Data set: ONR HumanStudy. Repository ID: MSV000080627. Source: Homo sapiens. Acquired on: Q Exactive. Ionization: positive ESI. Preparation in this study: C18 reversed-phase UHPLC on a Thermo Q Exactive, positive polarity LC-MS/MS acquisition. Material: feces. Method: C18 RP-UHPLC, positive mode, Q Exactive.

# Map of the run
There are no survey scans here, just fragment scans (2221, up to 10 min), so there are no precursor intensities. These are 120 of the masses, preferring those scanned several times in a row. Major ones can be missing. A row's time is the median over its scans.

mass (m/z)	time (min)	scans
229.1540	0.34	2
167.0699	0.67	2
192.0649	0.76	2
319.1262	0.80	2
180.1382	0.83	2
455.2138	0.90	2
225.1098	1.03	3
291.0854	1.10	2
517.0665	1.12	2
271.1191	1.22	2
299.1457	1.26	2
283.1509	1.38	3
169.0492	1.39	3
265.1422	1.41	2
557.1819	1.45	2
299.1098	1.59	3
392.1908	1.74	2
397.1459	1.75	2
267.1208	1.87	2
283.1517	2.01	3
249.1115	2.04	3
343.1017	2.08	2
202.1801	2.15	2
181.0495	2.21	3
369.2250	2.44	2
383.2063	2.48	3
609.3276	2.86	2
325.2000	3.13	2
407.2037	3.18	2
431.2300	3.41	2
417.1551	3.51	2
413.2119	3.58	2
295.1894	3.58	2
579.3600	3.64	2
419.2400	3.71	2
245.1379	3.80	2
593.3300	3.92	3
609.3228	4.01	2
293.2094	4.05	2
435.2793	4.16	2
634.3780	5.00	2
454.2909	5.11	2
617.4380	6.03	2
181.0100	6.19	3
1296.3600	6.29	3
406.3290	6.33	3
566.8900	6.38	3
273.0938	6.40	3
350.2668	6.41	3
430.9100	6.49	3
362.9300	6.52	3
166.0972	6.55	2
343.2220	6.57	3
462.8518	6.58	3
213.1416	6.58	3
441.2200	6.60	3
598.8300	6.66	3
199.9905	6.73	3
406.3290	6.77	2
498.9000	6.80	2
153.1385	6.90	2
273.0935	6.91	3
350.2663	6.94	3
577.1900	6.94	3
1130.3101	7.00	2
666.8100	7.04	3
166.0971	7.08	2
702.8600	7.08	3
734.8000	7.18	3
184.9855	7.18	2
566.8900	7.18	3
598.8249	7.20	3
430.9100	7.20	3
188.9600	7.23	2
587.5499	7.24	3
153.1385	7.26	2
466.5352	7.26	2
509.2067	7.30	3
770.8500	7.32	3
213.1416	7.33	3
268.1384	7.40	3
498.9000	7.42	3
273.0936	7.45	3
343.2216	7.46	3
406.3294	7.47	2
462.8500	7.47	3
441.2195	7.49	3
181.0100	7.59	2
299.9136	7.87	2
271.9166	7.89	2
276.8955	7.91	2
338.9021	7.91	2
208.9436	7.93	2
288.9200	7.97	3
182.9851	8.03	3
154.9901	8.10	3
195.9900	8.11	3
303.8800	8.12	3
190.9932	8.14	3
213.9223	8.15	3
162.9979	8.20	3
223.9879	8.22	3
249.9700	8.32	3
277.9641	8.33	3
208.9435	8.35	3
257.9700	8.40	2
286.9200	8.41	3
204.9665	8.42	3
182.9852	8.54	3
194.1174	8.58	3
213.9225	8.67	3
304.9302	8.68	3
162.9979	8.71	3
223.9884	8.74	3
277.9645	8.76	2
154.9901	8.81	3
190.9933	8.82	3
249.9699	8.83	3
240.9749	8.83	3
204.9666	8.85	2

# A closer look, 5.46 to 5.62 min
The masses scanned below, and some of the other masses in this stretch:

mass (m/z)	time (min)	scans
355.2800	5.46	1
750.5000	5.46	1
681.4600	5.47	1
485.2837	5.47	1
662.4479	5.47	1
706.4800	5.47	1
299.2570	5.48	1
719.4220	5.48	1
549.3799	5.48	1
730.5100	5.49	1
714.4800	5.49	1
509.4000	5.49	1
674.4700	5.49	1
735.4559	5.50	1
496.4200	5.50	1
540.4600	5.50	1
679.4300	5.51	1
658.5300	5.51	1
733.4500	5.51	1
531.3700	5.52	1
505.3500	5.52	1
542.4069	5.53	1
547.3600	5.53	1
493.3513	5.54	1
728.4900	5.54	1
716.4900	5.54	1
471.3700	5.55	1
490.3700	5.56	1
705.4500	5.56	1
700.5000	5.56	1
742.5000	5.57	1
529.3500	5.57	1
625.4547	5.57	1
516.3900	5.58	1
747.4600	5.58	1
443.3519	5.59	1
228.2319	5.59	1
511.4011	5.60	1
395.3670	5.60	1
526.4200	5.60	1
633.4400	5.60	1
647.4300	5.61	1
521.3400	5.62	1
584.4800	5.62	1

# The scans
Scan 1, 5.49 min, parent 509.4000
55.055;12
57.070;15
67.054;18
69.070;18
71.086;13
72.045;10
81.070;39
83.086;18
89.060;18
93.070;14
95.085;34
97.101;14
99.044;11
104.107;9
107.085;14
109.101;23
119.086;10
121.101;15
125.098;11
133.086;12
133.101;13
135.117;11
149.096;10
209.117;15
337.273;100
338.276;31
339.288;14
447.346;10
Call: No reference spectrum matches. No confident formula. Fragments with one fitting formula: 135.117 C10H15+, 133.101 C10H13+, 121.101 C9H13+, 119.086 C9H11+, 109.101 C8H13+, 107.085 C8H11+, 104.107 C5H14NO+, 97.101 C7H13+, 95.085 C7H11+, 93.070 C7H9+, 89.060 C4H9O2+, 83.086 C6H11+, 81.070 C6H9+, 72.045 C3H6NO+, 71.086 C5H11+, 69.070 C5H9+, 67.054 C5H7+, 57.070 C4H9+, 55.055 C4H7+.

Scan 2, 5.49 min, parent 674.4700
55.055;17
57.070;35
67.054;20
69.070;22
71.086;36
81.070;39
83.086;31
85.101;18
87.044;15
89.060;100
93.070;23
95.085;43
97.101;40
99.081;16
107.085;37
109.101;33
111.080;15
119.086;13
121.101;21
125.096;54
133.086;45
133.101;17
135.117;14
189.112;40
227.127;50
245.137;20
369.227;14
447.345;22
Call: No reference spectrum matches. Candidate ion formulas, none certain: C36H69NO8P+ 0.13. Fragments with one fitting formula: 135.117 C10H15+, 133.101 C10H13+, 121.101 C9H13+, 119.086 C9H11+, 109.101 C8H13+, 107.085 C8H11+, 99.081 C6H11O+, 97.101 C7H13+, 95.085 C7H11+, 93.070 C7H9+, 89.060 C4H9O2+, 87.044 C4H7O2+, 85.101 C6H13+, 83.086 C6H11+, 81.070 C6H9+, 71.086 C5H11+, 69.070 C5H9+, 67.054 C5H7+, 57.070 C4H9+, 55.055 C4H7+.

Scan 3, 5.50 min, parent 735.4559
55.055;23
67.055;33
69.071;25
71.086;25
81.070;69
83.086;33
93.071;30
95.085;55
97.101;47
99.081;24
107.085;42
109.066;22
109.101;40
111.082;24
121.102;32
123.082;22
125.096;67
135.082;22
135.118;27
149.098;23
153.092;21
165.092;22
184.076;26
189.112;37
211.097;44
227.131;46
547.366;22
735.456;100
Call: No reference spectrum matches. No confident formula. Fragments with one fitting formula: 109.101 C8H13+, 109.066 C7H9O+, 107.085 C8H11+, 99.081 C6H11O+, 97.101 C7H13+, 95.085 C7H11+, 93.071 C7H9+, 83.086 C6H11+, 81.070 C6H9+, 71.086 C5H11+, 69.071 C5H9+, 67.055 C5H7+, 55.055 C4H7+.

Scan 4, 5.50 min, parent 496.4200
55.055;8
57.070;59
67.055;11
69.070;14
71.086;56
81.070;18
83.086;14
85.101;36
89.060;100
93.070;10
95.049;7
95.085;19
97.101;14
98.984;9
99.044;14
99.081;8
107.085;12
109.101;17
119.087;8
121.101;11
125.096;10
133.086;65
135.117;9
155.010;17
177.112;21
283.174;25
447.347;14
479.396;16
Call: [M+NH4]+ of C26H54O7; a weak lead is 3,6,9,12,15,18-Hexaoxadotriacontan-1-ol, CCCCCCCCCCCCCCOCCOCCOCCOCCOCCOCCO or something close to it. Estimated probability 0.64. Likely class: Organooxygen compounds.
Assigned peaks:
- 55.055 C4H7+
- 57.070 C4H9+
- 67.055 C5H7+
- 69.070 C5H9+
- 71.086 C5H11+
- 81.070 C6H9+
- 83.086 C6H11+
- 85.101 C6H13+
- 93.070 C7H9+
- 95.049 C6H7O+
- 95.085 C7H11+
- 97.101 C7H13+
- 99.044 C5H7O2+
- 99.081 C6H11O+
- 107.085 C8H11+
- 109.101 C8H13+
- 121.101 C9H13+
- 135.117 C10H15+
- 283.174 C12H27O7+
- 479.396 C26H55O7+ loss of NH3

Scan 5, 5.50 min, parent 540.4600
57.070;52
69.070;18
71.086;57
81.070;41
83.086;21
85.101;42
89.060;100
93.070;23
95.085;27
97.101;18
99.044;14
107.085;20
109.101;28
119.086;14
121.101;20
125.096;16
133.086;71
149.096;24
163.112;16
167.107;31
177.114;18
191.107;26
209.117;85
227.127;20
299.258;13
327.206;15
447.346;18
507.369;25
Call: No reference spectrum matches. No confident formula. Fragments with one fitting formula: 121.101 C9H13+, 119.086 C9H11+, 109.101 C8H13+, 107.085 C8H11+, 97.101 C7H13+, 95.085 C7H11+, 93.070 C7H9+, 89.060 C4H9O2+, 85.101 C6H13+, 83.086 C6H11+, 81.070 C6H9+, 71.086 C5H11+, 69.070 C5H9+, 57.070 C4H9+.

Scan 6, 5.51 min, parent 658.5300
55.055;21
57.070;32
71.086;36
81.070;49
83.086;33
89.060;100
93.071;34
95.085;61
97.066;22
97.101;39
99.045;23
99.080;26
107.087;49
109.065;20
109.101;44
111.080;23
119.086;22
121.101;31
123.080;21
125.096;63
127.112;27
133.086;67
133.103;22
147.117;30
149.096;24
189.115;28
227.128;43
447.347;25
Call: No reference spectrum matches. No confident formula. Fragments with one fitting formula: 147.117 C11H15+, 121.101 C9H13+, 119.086 C9H11+, 109.101 C8H13+, 107.087 C8H11+, 99.045 C5H7O2+, 97.101 C7H13+, 97.066 C6H9O+, 95.085 C7H11+, 93.071 C7H9+, 89.060 C4H9O2+, 83.086 C6H11+, 81.070 C6H9+, 71.086 C5H11+, 57.070 C4H9+, 55.055 C4H7+.

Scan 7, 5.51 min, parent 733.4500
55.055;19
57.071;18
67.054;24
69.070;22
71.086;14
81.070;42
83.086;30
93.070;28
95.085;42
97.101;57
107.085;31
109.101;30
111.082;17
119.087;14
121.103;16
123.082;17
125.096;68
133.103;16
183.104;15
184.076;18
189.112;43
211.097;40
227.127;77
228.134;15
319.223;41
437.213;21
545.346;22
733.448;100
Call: Tentative composition C39H66NaO11+.
Assigned peaks:
- 55.055 C4H7+
- 57.071 C4H9+
- 67.054 C5H7+
- 69.070 C5H9+
- 71.086 C5H11+
- 81.070 C6H9+
- 83.086 C6H11+
- 93.070 C7H9+
- 95.085 C7H11+
- 97.101 C7H13+
- 107.085 C8H11+
- 109.101 C8H13+
- 111.082 C7H11O+
- 189.112 C9H17O4+
- 211.097 C11H15O4+
- 227.127 C12H19O4+
- 319.223 C18H32NaO3+
- 437.213 C21H34NaO8+
- 733.448 C39H66NaO11+ precursor

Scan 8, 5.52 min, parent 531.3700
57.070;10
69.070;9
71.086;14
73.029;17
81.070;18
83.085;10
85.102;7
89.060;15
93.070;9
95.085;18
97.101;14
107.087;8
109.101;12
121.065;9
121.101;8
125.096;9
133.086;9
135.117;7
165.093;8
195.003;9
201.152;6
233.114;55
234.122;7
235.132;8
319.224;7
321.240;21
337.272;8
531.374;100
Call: Tentative composition C28H52NO8+. What was isolated is the M+1 isotope of that ion. Estimated probability 0.66.

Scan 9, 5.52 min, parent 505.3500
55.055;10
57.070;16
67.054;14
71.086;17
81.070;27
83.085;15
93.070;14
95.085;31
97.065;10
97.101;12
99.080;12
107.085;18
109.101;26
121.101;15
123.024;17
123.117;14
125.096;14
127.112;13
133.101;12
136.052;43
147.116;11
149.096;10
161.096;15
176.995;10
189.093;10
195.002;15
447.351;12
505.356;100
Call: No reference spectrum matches. No confident formula. Fragments with one fitting formula: 147.116 C11H15+, 133.101 C10H13+, 123.117 C9H15+, 121.101 C9H13+, 109.101 C8H13+, 107.085 C8H11+, 97.101 C7H13+, 97.065 C6H9O+, 95.085 C7H11+, 93.070 C7H9+, 83.085 C6H11+, 81.070 C6H9+, 71.086 C5H11+, 67.054 C5H7+, 57.070 C4H9+, 55.055 C4H7+.

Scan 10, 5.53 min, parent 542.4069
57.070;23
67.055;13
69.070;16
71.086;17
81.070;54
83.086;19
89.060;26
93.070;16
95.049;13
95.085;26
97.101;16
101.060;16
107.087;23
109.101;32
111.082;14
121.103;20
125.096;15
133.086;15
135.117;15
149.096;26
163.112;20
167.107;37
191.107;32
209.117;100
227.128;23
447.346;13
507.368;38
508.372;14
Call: Tentative composition C30H56NO7+. The call may need more than this one scan. Estimated probability 0.67.
Assigned peaks:
- 57.070 C4H9+
- 67.055 C5H7+
- 69.070 C5H9+
- 71.086 C5H11+
- 81.070 C6H9+
- 83.086 C6H11+
- 93.070 C7H9+
- 95.049 C6H7O+
- 95.085 C7H11+
- 97.101 C7H13+
- 101.060 C5H9O2+
- 107.087 C8H11+
- 109.101 C8H13+
- 135.117 C10H15+
- 149.096 C10H13O+
- 163.112 C11H15O+
- 167.107 C10H15O2+
- 191.107 C12H15O2+
- 209.117 C12H17O3+
- 227.128 C12H19O4+
- 447.346 C28H47O4+
- 507.368 C30H51O6+ loss of H2O + NH3
Possible structures for C30H52O7 [M+NH4]+ (probability):
- C=C(C)C(=O)OCCOCCOCCOCCOC(=O)CCCCCCCC=CCC=CCCCCC (in silico) 0.13
- other 0.87

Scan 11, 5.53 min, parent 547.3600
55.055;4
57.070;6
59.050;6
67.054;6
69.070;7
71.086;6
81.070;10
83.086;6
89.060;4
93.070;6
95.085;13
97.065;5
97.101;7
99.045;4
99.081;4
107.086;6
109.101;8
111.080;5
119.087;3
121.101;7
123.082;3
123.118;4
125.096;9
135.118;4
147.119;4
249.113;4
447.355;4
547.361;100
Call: C30H52NaO7+; most likely C30H52O7 as [M+Na]+. No structure assigned. Estimated probability 0.75.
Assigned peaks:
- 55.055 C4H7+
- 57.070 C4H9+
- 59.050 C3H7O+
- 67.054 C5H7+
- 69.070 C5H9+
- 71.086 C5H11+
- 81.070 C6H9+
- 83.086 C6H11+
- 93.070 C7H9+
- 95.085 C7H11+
- 97.065 C6H9O+
- 97.101 C7H13+
- 99.045 C5H7O2+
- 99.081 C6H11O+
- 107.086 C8H11+
- 109.101 C8H13+
- 111.080 C7H11O+
- 121.101 C9H13+
- 249.113 C14H17O4+
- 547.361 C30H52NaO7+ precursor

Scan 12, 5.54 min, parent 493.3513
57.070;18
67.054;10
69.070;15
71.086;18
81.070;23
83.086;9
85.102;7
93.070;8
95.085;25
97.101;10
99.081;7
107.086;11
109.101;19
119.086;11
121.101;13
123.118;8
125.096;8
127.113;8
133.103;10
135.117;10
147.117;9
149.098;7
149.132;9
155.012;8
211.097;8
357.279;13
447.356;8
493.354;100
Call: Tentative composition C29H49O6+. Estimated probability 0.57.
Assigned peaks:
- 57.070 C4H9+
- 67.054 C5H7+
- 69.070 C5H9+
- 71.086 C5H11+
- 81.070 C6H9+
- 83.086 C6H11+
- 85.102 C6H13+
- 93.070 C7H9+
- 95.085 C7H11+
- 97.101 C7H13+
- 99.081 C6H11O+
- 107.086 C8H11+
- 109.101 C8H13+
- 119.086 C9H11+
- 121.101 C9H13+
- 135.117 C10H15+
- 147.117 C11H15+
- 149.132 C11H17+
- 211.097 C11H15O4+
- 357.279 C24H37O2+ loss of C5H12O4
- 493.354 C29H49O6+ precursor

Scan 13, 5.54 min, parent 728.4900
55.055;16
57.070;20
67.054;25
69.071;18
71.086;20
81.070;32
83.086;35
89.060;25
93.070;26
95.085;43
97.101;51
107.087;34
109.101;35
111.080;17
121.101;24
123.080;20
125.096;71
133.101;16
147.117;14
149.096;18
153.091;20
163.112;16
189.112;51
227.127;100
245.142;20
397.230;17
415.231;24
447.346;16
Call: Tentative composition C39H70NO11+.
Assigned peaks:
- 55.055 C4H7+
- 57.070 C4H9+
- 67.054 C5H7+
- 69.071 C5H9+
- 71.086 C5H11+
- 81.070 C6H9+
- 83.086 C6H11+
- 93.070 C7H9+
- 95.085 C7H11+
- 97.101 C7H13+
- 109.101 C8H13+
- 111.080 C7H11O+
- 121.101 C9H13+
- 133.101 C10H13+
- 147.117 C11H15+
- 149.096 C10H13O+
- 153.091 C9H13O2+
- 163.112 C11H15O+
- 189.112 C9H17O4+
- 227.127 C12H19O4+
- 245.142 C15H19NO2+•
- 415.231 C21H35O8+
- 447.346 C28H47O4+

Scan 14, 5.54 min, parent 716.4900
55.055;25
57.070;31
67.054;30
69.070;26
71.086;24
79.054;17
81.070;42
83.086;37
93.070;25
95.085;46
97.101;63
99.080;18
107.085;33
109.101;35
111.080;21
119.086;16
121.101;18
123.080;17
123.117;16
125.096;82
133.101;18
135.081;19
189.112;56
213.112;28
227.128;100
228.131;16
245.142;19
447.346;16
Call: C38H70NO11+; most likely C38H66O11 as [M+NH4]+. No structure assigned. A better scan would help confirm this. Estimated probability 0.80.
Assigned peaks:
- 55.055 C4H7+
- 57.070 C4H9+
- 67.054 C5H7+
- 69.070 C5H9+
- 71.086 C5H11+
- 79.054 C6H7+
- 81.070 C6H9+
- 83.086 C6H11+
- 93.070 C7H9+
- 95.085 C7H11+
- 97.101 C7H13+
- 99.080 C6H11O+
- 107.085 C8H11+
- 109.101 C8H13+
- 111.080 C7H11O+
- 119.086 C9H11+
- 121.101 C9H13+
- 123.117 C9H15+
- 133.101 C10H13+
- 135.081 C9H11O+
- 189.112 C9H17O4+
- 213.112 C11H17O4+
- 227.128 C12H19O4+
- 245.142 C15H19NO2+•
- 447.346 C28H47O4+

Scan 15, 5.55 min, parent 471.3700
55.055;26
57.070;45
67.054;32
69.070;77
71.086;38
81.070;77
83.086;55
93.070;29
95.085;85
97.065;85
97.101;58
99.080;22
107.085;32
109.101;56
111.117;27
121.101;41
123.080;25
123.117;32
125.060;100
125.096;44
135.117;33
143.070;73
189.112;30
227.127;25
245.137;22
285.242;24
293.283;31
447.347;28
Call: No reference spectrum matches. Candidate ion formulas, none certain: C27H51O6+ 0.37. Fragments with one fitting formula: 135.117 C10H15+, 123.117 C9H15+, 121.101 C9H13+, 111.117 C8H15+, 109.101 C8H13+, 107.085 C8H11+, 97.101 C7H13+, 95.085 C7H11+, 93.070 C7H9+, 83.086 C6H11+, 81.070 C6H9+, 71.086 C5H11+, 69.070 C5H9+, 67.054 C5H7+, 57.070 C4H9+, 55.055 C4H7+.

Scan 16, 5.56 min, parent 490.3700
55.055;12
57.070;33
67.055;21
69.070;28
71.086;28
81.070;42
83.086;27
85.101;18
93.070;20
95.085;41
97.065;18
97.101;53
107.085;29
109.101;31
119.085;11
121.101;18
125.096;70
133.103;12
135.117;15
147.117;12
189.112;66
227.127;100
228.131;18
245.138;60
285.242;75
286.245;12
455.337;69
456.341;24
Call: Tentative composition C26H52NO7+.
Assigned peaks:
- 55.055 C4H7+
- 57.070 C4H9+
- 67.055 C5H7+
- 69.070 C5H9+
- 71.086 C5H11+
- 81.070 C6H9+
- 83.086 C6H11+
- 85.101 C6H13+
- 93.070 C7H9+
- 95.085 C7H11+
- 97.065 C6H9O+
- 97.101 C7H13+
- 107.085 C8H11+
- 109.101 C8H13+
- 119.085 C9H11+
- 121.101 C9H13+
- 135.117 C10H15+
- 147.117 C11H15+
- 189.112 C9H17O4+
- 227.127 C12H19O4+
- 245.138 C12H21O5+
- 285.242 C17H33O3+
- 455.337 C26H47O6+ loss of H2O + NH3

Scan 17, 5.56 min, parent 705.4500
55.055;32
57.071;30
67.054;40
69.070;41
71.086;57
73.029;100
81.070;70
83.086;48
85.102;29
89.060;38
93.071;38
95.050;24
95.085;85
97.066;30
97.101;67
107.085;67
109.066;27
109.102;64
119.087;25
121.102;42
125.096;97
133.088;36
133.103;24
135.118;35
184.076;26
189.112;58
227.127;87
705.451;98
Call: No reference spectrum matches. No confident formula. Fragments with one fitting formula: 109.102 C8H13+, 109.066 C7H9O+, 107.085 C8H11+, 97.101 C7H13+, 97.066 C6H9O+, 95.085 C7H11+, 95.050 C6H7O+, 93.071 C7H9+, 89.060 C4H9O2+, 85.102 C6H13+, 83.086 C6H11+, 81.070 C6H9+, 73.029 C3H5O2+, 71.086 C5H11+, 69.070 C5H9+, 67.054 C5H7+, 57.071 C4H9+, 55.055 C4H7+.

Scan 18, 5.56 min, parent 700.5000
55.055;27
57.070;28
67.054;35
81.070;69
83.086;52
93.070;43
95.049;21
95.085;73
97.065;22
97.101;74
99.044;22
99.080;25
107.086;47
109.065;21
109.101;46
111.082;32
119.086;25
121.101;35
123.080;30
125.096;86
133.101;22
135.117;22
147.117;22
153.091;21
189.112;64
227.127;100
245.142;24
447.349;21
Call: Tentative composition C38H70NO10+. Estimated probability 0.67.
Assigned peaks:
- 55.055 C4H7+
- 57.070 C4H9+
- 67.054 C5H7+
- 81.070 C6H9+
- 83.086 C6H11+
- 93.070 C7H9+
- 95.049 C6H7O+
- 95.085 C7H11+
- 97.065 C6H9O+
- 97.101 C7H13+
- 99.044 C5H7O2+
- 99.080 C6H11O+
- 107.086 C8H11+
- 109.065 C7H9O+
- 109.101 C8H13+
- 111.082 C7H11O+
- 119.086 C9H11+
- 121.101 C9H13+
- 133.101 C10H13+
- 135.117 C10H15+
- 147.117 C11H15+
- 153.091 C9H13O2+
- 189.112 C9H17O4+
- 227.127 C12H19O4+
- 245.142 C15H19NO2+•
- 447.349 C28H47O4+

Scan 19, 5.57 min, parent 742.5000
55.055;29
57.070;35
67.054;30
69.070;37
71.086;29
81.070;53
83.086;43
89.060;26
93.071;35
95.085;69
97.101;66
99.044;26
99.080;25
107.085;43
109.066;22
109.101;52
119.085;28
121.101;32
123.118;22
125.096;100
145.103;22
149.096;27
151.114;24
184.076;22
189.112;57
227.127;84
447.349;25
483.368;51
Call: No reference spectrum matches. Candidate ion formulas, none certain: C40H73NO9P+ 0.32. Fragments with one fitting formula: 123.118 C9H15+, 121.101 C9H13+, 119.085 C9H11+, 109.101 C8H13+, 109.066 C7H9O+, 107.085 C8H11+, 97.101 C7H13+, 95.085 C7H11+, 93.071 C7H9+, 89.060 C4H9O2+, 83.086 C6H11+, 81.070 C6H9+, 71.086 C5H11+, 69.070 C5H9+, 67.054 C5H7+, 57.070 C4H9+, 55.055 C4H7+.

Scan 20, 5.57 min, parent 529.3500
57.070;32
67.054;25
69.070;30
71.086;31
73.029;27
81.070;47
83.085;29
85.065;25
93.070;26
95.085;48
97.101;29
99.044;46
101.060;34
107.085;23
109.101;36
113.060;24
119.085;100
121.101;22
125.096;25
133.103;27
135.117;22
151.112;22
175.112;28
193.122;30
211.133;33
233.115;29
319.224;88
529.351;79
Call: C30H50NaO6+; most likely C30H50O6 as [M+Na]+. No structure assigned. Estimated probability 0.77.
Assigned peaks:
- 57.070 C4H9+
- 67.054 C5H7+
- 69.070 C5H9+
- 71.086 C5H11+
- 73.029 C3H5O2+
- 81.070 C6H9+
- 83.085 C6H11+
- 85.065 C5H9O+
- 93.070 C7H9+
- 95.085 C7H11+
- 97.101 C7H13+
- 99.044 C5H7O2+
- 101.060 C5H9O2+
- 107.085 C8H11+
- 109.101 C8H13+
- 113.060 C6H9O2+
- 119.085 C9H11+
- 121.101 C9H13+
- 135.117 C10H15+
- 151.112 C10H15O+
- 175.112 C12H15O+
- 193.122 C12H17O2+
- 211.133 C12H19O3+
- 233.115 C12H18NaO3+
- 319.224 C18H32NaO3+
- 529.351 C30H50NaO6+ precursor

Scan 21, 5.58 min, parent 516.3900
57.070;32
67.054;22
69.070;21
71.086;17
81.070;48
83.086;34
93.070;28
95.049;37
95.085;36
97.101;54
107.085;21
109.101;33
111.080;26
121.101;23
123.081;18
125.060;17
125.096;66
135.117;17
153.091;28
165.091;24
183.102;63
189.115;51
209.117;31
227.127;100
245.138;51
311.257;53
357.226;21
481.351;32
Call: Ion formula C28H54NO7+; adduct and structure open. Estimated probability 0.97.
Assigned peaks:
- 57.070 C4H9+
- 67.054 C5H7+
- 69.070 C5H9+
- 71.086 C5H11+
- 81.070 C6H9+
- 83.086 C6H11+
- 93.070 C7H9+
- 95.049 C6H7O+
- 95.085 C7H11+
- 97.101 C7H13+
- 107.085 C8H11+
- 109.101 C8H13+
- 111.080 C7H11O+
- 121.101 C9H13+
- 125.060 C7H9O2+
- 135.117 C10H15+
- 153.091 C9H13O2+
- 165.091 C10H13O2+
- 183.102 C10H15O3+
- 189.115 C12H15NO+•
- 209.117 C12H17O3+
- 227.127 C12H19O4+
- 245.138 C12H21O5+
- 311.257 C19H35O3+
- 357.226 C19H33O6+ loss of C9H21NO
- 481.351 C28H49O6+ loss of H2O + NH3

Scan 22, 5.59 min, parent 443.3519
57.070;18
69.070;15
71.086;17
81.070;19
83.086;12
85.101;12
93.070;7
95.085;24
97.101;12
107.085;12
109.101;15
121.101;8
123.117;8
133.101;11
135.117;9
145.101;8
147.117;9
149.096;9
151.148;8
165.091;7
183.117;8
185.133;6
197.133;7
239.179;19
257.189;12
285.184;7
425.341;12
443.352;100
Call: Ion formula C29H47O3+; adduct and structure open. Estimated probability 1.00.
Assigned peaks:
- 57.070 C4H9+
- 69.070 C5H9+
- 71.086 C5H11+
- 81.070 C6H9+
- 83.086 C6H11+
- 85.101 C6H13+
- 93.070 C7H9+
- 95.085 C7H11+
- 97.101 C7H13+
- 107.085 C8H11+
- 109.101 C8H13+
- 121.101 C9H13+
- 123.117 C9H15+
- 133.101 C10H13+
- 135.117 C10H15+
- 145.101 C11H13+
- 147.117 C11H15+
- 149.096 C10H13O+
- 151.148 C11H19+
- 165.091 C10H13O2+
- 183.117 C14H15+
- 185.133 C14H17+
- 197.133 C15H17+
- 239.179 C18H23+
- 257.189 C18H25O+ loss of C11H22O2
- 285.184 C19H25O2+ loss of C10H22O
- 425.341 C29H45O2+ loss of H2O
- 443.352 C29H47O3+ precursor

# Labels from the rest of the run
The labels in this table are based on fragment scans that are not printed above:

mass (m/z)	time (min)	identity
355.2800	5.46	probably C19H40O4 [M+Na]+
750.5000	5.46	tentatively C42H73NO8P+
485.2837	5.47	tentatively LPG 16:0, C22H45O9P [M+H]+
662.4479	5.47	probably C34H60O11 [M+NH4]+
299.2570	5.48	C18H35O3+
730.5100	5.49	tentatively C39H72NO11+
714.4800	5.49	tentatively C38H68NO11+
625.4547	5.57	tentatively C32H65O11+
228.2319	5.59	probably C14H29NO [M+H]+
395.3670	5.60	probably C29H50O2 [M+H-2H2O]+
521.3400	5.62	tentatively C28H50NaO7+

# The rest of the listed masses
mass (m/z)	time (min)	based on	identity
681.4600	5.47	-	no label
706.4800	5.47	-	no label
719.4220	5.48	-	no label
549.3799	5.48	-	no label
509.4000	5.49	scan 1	no label
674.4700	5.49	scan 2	no label
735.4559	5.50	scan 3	no label
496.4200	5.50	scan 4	tentatively 3,6,9,12,15,18-Hexaoxadotriacontan-1-ol or an isomer, C26H54O7 [M+NH4]+, usually a lab contaminant
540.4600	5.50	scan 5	no label
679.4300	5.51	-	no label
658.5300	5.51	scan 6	no label
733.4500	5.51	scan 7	tentatively C39H66NaO11+
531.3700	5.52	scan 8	perhaps an isotope peak of C28H52NO8+
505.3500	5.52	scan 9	no label
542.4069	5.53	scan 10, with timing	probably [M+NH4]+ of the molecule that gives 547.3600 (C30H52O7)
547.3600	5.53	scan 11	probably C30H52O7 [M+Na]+
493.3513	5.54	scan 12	tentatively C29H49O6+
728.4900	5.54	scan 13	tentatively C39H70NO11+
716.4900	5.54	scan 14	probably C38H66O11 [M+NH4]+
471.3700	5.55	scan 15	no label
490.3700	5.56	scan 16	tentatively C26H52NO7+
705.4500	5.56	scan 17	no label
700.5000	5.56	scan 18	tentatively C38H70NO10+
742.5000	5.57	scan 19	no label
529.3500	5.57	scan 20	probably C30H50O6 [M+Na]+
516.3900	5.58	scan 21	C28H54NO7+
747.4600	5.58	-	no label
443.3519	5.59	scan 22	C29H47O3+
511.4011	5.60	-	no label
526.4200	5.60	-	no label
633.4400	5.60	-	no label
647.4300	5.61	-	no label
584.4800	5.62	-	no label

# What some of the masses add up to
- At 5.53 min, 2 masses probably come from one molecule, C30H52O7: 547.3600 [M+Na]+ and 542.4069 [M+NH4]+.